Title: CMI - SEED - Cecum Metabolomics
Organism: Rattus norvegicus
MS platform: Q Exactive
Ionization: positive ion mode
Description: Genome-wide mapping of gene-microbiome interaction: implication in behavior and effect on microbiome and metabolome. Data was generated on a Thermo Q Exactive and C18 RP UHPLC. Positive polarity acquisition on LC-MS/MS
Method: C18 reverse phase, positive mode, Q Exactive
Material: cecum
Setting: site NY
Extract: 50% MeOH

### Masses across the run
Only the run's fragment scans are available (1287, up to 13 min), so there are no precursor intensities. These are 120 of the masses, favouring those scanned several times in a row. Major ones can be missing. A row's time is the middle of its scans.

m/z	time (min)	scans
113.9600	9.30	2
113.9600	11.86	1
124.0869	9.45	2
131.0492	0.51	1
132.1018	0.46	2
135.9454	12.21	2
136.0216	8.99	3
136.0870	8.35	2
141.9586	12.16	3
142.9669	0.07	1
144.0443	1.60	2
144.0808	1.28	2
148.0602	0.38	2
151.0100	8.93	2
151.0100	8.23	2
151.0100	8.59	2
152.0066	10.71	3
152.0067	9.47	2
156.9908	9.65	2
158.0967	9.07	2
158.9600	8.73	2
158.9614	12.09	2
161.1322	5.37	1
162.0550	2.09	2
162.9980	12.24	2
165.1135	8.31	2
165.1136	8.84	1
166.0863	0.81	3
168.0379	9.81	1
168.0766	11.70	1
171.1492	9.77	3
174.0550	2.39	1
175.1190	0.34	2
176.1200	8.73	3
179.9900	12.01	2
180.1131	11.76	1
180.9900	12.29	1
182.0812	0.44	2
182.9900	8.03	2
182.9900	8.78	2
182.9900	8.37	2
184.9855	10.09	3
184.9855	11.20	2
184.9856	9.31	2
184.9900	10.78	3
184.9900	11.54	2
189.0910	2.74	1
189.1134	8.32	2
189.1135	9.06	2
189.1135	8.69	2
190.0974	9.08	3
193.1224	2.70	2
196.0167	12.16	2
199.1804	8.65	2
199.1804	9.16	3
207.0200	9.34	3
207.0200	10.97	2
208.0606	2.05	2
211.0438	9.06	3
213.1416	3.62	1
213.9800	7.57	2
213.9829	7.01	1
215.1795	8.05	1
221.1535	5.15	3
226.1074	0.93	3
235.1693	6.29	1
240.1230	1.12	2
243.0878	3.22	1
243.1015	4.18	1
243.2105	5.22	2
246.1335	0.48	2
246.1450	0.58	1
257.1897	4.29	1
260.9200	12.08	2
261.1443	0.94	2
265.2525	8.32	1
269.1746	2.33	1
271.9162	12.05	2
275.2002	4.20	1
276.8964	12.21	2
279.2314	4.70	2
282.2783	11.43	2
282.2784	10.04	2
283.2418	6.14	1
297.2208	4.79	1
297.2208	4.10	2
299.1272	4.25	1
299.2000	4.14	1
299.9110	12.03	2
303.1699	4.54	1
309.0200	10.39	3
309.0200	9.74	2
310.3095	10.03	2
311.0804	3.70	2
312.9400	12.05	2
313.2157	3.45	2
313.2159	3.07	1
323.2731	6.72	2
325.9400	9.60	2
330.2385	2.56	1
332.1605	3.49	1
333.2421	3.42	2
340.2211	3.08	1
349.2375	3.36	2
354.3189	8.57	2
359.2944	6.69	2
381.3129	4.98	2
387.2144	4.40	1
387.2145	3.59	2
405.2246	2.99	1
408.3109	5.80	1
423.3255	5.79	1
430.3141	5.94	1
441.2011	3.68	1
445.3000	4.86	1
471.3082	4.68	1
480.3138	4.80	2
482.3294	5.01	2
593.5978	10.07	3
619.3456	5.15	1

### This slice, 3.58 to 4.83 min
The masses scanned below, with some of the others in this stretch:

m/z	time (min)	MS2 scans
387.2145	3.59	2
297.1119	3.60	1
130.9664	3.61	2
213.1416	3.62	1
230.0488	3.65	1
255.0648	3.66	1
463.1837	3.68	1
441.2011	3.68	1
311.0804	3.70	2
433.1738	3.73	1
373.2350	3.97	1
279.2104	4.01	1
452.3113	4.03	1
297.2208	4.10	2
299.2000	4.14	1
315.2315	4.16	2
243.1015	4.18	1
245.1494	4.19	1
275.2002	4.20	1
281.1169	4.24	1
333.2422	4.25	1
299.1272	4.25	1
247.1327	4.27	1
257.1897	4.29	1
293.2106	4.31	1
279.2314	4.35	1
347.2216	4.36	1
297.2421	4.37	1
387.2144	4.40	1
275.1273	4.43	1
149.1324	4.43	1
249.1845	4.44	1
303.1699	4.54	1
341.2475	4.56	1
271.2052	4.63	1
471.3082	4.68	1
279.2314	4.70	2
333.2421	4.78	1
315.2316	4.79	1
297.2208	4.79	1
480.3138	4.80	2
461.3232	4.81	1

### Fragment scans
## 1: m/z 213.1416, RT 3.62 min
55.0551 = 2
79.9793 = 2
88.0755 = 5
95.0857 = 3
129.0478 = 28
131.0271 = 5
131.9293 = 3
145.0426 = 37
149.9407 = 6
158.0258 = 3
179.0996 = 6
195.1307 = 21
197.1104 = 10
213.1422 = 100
Neutral losses: H2O to 195.1307. Fragments with one fitting formula: 95.0857 C7H11+.

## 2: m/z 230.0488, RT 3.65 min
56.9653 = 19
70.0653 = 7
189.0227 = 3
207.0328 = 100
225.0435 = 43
Reads as siloxane background ion.

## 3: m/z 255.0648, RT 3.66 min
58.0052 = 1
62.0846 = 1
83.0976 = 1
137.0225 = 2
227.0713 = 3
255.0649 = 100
Composition C15H11O4+; not identified further.

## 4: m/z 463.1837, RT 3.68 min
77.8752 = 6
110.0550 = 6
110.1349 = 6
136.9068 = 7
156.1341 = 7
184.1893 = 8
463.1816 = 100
Composition C24H28N2NaO6+; not identified further. Another ion of the same compound would help confirm this.

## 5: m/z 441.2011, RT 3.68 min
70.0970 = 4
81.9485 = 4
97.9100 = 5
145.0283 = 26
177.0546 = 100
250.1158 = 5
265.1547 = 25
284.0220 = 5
Best structure, with high confidence: Diferuloyl putrescine, COc1cc(C=CC(=O)NCCCCNC(=O)C=Cc2ccc(O)c(OC)c2)ccc1O (C24H28N2O6, [M+H]+). Class: Cinnamic acids and derivatives.
Possible structures for C24H28N2O6 [M+H]+ (probability): Diferuloyl putrescine, COc1cc(C=CC(=O)NCCCCNC(=O)C=Cc2ccc(O)c(OC)c2)ccc1O, p=0.93 | other, p=0.07
Fragment ions: 145.0283 C9H5O2+ | 177.0546 C10H9O3+ feruloyl acylium | 265.1547 C14H21N2O3+ from *NCCCCNC(=O)C=Cc1ccc(O)c(OC)c1

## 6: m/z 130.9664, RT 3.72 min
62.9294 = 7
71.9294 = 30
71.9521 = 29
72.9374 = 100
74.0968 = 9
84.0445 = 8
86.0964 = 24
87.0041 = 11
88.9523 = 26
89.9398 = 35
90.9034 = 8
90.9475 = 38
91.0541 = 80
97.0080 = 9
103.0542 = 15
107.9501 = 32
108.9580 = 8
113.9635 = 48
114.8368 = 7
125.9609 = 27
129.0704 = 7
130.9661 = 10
Reads as inorganic or metal-containing ion.

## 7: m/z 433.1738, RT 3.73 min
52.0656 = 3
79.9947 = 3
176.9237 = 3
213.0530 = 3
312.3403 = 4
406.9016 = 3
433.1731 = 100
Best ion formula, uncertain: C23H26N2NaO5+. This scan alone may not settle the call.

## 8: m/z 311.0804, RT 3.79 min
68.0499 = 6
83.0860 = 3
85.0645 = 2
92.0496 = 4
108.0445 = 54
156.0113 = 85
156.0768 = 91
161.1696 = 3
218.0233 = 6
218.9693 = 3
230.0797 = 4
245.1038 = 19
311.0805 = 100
[M+H]+ of Sulfadimethoxine (C12H14N4O4S); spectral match. c1cc(S(=O)(=O)Nc2cc(OC)nc(OC)n2)ccc1N The isomer Sulfadoxine (COc1ncnc(NS(=O)(=O)c2ccc(N)cc2)c1OC) fits about as well. (Benzenoids > Benzene and substituted derivatives).
Fragment ions: 108.0445 C6H6NO+ | 156.0113 C6H6NO2S+ | 156.0768 C6H10N3O2+ | 218.0233 C6H8N3O4S+ (C6H7N lost) | 245.1038 C12H13N4O2+ (H2O2S lost) | 311.0805 C12H15N4O4S+ (precursor)

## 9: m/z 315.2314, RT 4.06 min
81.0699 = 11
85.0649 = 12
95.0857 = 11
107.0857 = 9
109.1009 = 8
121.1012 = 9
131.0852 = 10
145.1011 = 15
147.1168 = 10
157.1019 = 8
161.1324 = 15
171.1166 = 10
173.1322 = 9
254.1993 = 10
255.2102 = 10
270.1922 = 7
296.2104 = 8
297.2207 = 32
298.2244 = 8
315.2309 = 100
Composition C21H31O2+; not identified further.
Fragment ions: 81.0699 C6H9+ | 85.0649 C5H9O+ | 95.0857 C7H11+ | 107.0857 C8H11+ | 109.1009 C8H13+ | 121.1012 C9H13+ | 131.0852 C10H11+ | 145.1011 C11H13+ | 147.1168 C11H15+ | 157.1019 C12H13+ | 161.1324 C12H17+ | 171.1166 C13H15+ | 173.1322 C13H17+ | 255.2102 C19H27+ (C2H4O2 lost) | 297.2207 C21H29O+ (H2O lost) | 315.2309 C21H31O2+ (precursor)

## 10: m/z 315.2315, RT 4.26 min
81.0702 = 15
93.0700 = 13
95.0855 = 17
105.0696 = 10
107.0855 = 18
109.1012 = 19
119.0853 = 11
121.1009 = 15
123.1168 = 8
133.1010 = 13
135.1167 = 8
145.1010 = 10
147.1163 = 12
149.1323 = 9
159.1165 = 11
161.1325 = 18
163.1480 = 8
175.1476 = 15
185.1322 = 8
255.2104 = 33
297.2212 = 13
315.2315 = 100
Composition C21H31O2+; not identified further.
Fragment ions: 81.0702 C6H9+ | 93.0700 C7H9+ | 95.0855 C7H11+ | 105.0696 C8H9+ | 107.0855 C8H11+ | 109.1012 C8H13+ | 119.0853 C9H11+ | 121.1009 C9H13+ | 123.1168 C9H15+ | 133.1010 C10H13+ | 135.1167 C10H15+ | 145.1010 C11H13+ | 147.1163 C11H15+ | 149.1323 C11H17+ | 159.1165 C12H15+ | 161.1325 C12H17+ | 163.1480 C12H19+ | 175.1476 C13H19+ | 185.1322 C14H17+ | 255.2104 C19H27+ (C2H4O2 lost) | 297.2212 C21H29O+ (H2O lost) | 315.2315 C21H31O2+ (precursor)

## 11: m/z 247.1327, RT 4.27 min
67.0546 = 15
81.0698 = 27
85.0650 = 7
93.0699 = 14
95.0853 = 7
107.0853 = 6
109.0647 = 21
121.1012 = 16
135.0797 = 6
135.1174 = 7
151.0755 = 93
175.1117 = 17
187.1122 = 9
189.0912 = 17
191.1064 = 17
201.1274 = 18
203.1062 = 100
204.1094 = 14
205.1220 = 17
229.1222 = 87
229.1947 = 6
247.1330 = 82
Composition C15H19O3+; not identified further. Class: Benzopyrans.
Fragment ions: 67.0546 C5H7+ | 81.0698 C6H9+ | 85.0650 C5H9O+ | 93.0699 C7H9+ | 95.0853 C7H11+ | 107.0853 C8H11+ | 109.0647 C7H9O+ | 121.1012 C9H13+ | 135.0797 C9H11O+ | 135.1174 C10H15+ | 151.0755 C9H11O2+ (C6H8O lost) | 175.1117 C12H15O+ (C3H4O2 lost) | 187.1122 C13H15O+ (C2H4O2 lost) | 189.0912 C12H13O2+ (C3H6O lost) | 191.1064 C12H15O2+ (C3H4O lost) | 201.1274 C14H17O+ (CH2O2 lost) | 203.1062 C13H15O2+ (C2H4O lost) | 205.1220 C13H17O2+ (C2H2O lost) | 229.1222 C15H17O2+ (H2O lost) | 247.1330 C15H19O3+ (precursor)

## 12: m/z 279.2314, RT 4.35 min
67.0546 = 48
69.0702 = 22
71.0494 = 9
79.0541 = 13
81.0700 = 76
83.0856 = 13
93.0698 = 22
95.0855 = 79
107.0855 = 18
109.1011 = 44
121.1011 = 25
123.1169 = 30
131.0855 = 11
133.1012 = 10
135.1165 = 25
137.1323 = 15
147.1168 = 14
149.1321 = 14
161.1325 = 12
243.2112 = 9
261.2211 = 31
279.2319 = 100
Composition C18H31O2+; not identified further. Class: Fatty Acyls.
Fragment ions: 67.0546 C5H7+ | 69.0702 C5H9+ | 71.0494 C4H7O+ | 79.0541 C6H7+ | 81.0700 C6H9+ | 83.0856 C6H11+ | 93.0698 C7H9+ | 95.0855 C7H11+ | 107.0855 C8H11+ | 109.1011 C8H13+ | 121.1011 C9H13+ | 123.1169 C9H15+ | 131.0855 C10H11+ | 133.1012 C10H13+ | 135.1165 C10H15+ | 137.1323 C10H17+ | 147.1168 C11H15+ | 149.1321 C11H17+ | 161.1325 C12H17+ | 243.2112 C18H27+ (2 H2O lost) | 261.2211 C18H29O+ (H2O lost) | 279.2319 C18H31O2+ (precursor)

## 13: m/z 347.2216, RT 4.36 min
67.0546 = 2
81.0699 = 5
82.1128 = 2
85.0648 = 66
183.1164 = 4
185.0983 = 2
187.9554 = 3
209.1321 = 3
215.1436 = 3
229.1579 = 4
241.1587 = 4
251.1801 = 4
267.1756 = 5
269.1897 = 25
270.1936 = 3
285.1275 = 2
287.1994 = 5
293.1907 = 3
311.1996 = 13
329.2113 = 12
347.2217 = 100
C21H31O4+; most likely C21H30O4 as [M+H]+. No structure assigned. Class: Steroids and steroid derivatives.
Possible structures for C21H30O4 [M+H]+ (probability): CC(=O)C1CCC2C3=CC(=O)C4CC(O)CCC4(C)C3C(O)CC12C, p=0.11 | CC(=O)C1CCC2C3=CC(=O)C4CC(O)C(O)CC4(C)C3CCC12C, p=0.06 | CC(=O)C1CCC2C3C(=O)C=C4CC(O)CCC4(C)C3C(O)CC12C, p=0.05 | CC(=O)C1CCC2C3CC(O)C4=CC(=O)CC(O)C4(C)C3CCC12C, p=0.04 | other, p=0.74
Fragment ions: 81.0699 C6H9+ | 85.0648 C5H9O+ | 183.1164 C14H15+ | 215.1436 C15H19O+ | 229.1579 C16H21O+ | 241.1587 C17H21O+ | 251.1801 C19H23+ | 269.1897 C19H25O+ (C2H6O3 lost) | 287.1994 C19H27O2+ (C2H4O2 lost) | 293.1907 C21H25O+ (3 H2O lost) | 311.1996 C21H27O2+ (2 H2O lost) | 329.2113 C21H29O3+ (H2O lost) | 347.2217 C21H31O4+ (precursor)

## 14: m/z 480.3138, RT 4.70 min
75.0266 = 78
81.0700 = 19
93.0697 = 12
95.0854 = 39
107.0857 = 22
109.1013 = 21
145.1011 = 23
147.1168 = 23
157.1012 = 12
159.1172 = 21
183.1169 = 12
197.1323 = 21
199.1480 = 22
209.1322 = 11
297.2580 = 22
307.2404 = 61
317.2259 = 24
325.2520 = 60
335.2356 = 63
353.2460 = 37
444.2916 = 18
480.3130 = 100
C27H46NO4S+; most likely C27H45NO4S as [M+H]+. No structure assigned. Class: Steroids and steroid derivatives.
Possible structures for C27H45NO4S [M+H]+ (probability): CSCCNC(=O)C=CC(C)C1CCC2C3C(O)C(O)C4CC(O)CCC4(C)C3CCC12C (in silico), p=0.11 | CSCCNC(=O)CC=C(C)C1CCC2C3C(O)CC4CC(O)CCC4(C)C3CC(O)C12C (in silico), p=0.04 | other, p=0.85
Fragment ions: 75.0266 C3H7S+ | 81.0700 C6H9+ | 93.0697 C7H9+ | 95.0854 C7H11+ | 107.0857 C8H11+ | 109.1013 C8H13+ | 145.1011 C11H13+ | 147.1168 C11H15+ | 157.1012 C12H13+ | 159.1172 C12H15+ | 183.1169 C14H15+ | 197.1323 C15H17+ | 199.1480 C15H19+ | 209.1322 C16H17+ | 297.2580 C22H33+ | 317.2259 C24H29+ | 325.2520 C23H33O+ | 335.2356 C24H31O+ | 353.2460 C24H33O2+ | 444.2916 C27H42NO2S+ (2 H2O lost) | 480.3130 C27H46NO4S+ (precursor)

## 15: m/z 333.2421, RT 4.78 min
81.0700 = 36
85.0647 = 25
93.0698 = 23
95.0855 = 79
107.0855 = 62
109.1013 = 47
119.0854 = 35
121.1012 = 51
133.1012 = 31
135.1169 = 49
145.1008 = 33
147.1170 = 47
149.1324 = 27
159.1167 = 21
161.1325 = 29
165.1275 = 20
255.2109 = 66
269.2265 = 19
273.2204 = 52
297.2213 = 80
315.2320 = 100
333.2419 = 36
C21H33O3+; most likely C21H32O3 as [M+H]+. No structure assigned.
Possible structures for C21H32O3 [M+H]+ (probability): Alfaxalone, CC(=O)C1CCC2C3CCC4CC(O)CCC4(C)C3C(=O)CC12C, p=0.24 | CC(=O)C1CCC2C3CCC4CCC(O)CC4(C)C3C(=O)CC12C, p=0.06 | CC(=O)C1CCC2C3CCC4CCCC(O)C4(C)C3C(=O)CC12C, p=0.05 | CC(=O)C1CCC2C3CCC4CC(O)C(=O)CC4(C)C3CCC12C, p=0.05 | CC(=O)C1CCC2(C)C(CCC3C4CCC(=O)OC4(C)CCC32)C1 (in silico), p=0.03 | other, p=0.57
Fragment ions: 81.0700 C6H9+ | 85.0647 C5H9O+ | 93.0698 C7H9+ | 95.0855 C7H11+ | 107.0855 C8H11+ | 109.1013 C8H13+ | 119.0854 C9H11+ | 121.1012 C9H13+ | 133.1012 C10H13+ | 135.1169 C10H15+ | 145.1008 C11H13+ | 147.1170 C11H15+ | 149.1324 C11H17+ | 159.1167 C12H15+ | 161.1325 C12H17+ | 165.1275 C11H17O+ | 255.2109 C19H27+ (C2H6O3 lost) | 269.2265 C20H29+ (CH2O2 + H2O lost) | 273.2204 C19H29O+ (C2H4O2 lost) | 297.2213 C21H29O+ (2 H2O lost) | 315.2320 C21H31O2+ (H2O lost) | 333.2419 C21H33O3+ (precursor)

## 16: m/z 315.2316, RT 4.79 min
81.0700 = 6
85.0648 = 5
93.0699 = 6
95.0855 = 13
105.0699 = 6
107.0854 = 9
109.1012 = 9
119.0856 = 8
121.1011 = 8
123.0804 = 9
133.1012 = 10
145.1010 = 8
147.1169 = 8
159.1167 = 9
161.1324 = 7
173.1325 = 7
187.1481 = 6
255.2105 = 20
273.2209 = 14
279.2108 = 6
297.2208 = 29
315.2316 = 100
Composition C21H31O2+; not identified further. Class: Steroids and steroid derivatives.
Fragment ions: 81.0700 C6H9+ | 85.0648 C5H9O+ | 93.0699 C7H9+ | 95.0855 C7H11+ | 105.0699 C8H9+ | 107.0854 C8H11+ | 109.1012 C8H13+ | 119.0856 C9H11+ | 121.1011 C9H13+ | 123.0804 C8H11O+ | 133.1012 C10H13+ | 145.1010 C11H13+ | 147.1169 C11H15+ | 159.1167 C12H15+ | 161.1324 C12H17+ | 173.1325 C13H17+ | 187.1481 C14H19+ | 255.2105 C19H27+ (C2H4O2 lost) | 273.2209 C19H29O+ (C2H2O lost) | 279.2108 C21H27+ (2 H2O lost) | 297.2208 C21H29O+ (H2O lost) | 315.2316 C21H31O2+ (precursor)

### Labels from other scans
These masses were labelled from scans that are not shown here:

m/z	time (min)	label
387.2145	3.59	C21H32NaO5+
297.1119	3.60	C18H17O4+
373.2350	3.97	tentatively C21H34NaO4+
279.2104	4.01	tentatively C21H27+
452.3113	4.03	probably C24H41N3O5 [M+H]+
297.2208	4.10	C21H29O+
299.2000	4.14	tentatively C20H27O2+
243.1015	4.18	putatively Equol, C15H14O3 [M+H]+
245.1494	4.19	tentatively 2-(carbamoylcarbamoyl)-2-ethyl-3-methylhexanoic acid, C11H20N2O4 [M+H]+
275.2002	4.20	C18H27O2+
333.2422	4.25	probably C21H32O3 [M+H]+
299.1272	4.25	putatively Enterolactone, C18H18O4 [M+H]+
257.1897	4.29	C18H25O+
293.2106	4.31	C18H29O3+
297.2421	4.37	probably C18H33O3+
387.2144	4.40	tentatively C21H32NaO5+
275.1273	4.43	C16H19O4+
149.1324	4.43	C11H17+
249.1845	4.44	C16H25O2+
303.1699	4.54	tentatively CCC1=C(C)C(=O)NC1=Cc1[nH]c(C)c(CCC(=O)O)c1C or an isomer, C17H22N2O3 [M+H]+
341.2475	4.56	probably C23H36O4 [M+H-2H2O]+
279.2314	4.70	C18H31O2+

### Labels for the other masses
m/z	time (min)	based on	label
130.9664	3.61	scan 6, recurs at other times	probably an inorganic or metal-containing ion (perhaps background, or a peak's tail)
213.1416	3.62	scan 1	unknown
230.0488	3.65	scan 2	probably a siloxane background ion
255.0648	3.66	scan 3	probably C15H11O4+
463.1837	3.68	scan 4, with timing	probably [M+Na]+ of the molecule that gives 441.2011 (Diferuloyl putrescine)
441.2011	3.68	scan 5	Diferuloyl putrescine, C24H28N2O6 [M+H]+
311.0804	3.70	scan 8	putatively Sulfadimethoxine or an isomer, C12H14N4O4S [M+H]+, often an added standard
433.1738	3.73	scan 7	tentatively C23H26N2NaO5+
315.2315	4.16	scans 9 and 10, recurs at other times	C21H31O2+ (perhaps background, or a peak's tail)
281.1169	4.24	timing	probably [M+H-H2O]+ of the molecule that gives 299.1272 (putatively Enterolactone)
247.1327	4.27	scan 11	C15H19O3+
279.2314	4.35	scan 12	C18H31O2+
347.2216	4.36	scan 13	probably C21H30O4 [M+H]+
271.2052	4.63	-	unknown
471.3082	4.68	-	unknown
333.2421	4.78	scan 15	probably C21H32O3 [M+H]+
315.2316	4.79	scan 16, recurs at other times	C21H31O2+ (perhaps background, or a peak's tail)
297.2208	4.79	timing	probably [M+H-2H2O]+ of the molecule that gives 333.2421 (C21H32O3)
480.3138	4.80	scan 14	probably C27H45NO4S [M+H]+
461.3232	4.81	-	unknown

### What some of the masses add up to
- At 3.68 min, 2 masses probably come from one molecule, Diferuloyl putrescine (C24H28N2O6): 441.2011 [M+H]+ and 463.1837 [M+Na]+.
- At 4.25 min, 2 masses probably come from one molecule, putatively Enterolactone (C18H18O4): 299.1272 [M+H]+ and 281.1169 [M+H-H2O]+.
- At 4.78 min, 2 masses probably come from one molecule, C21H32O3: 333.2421 [M+H]+ and 297.2208 [M+H-2H2O]+.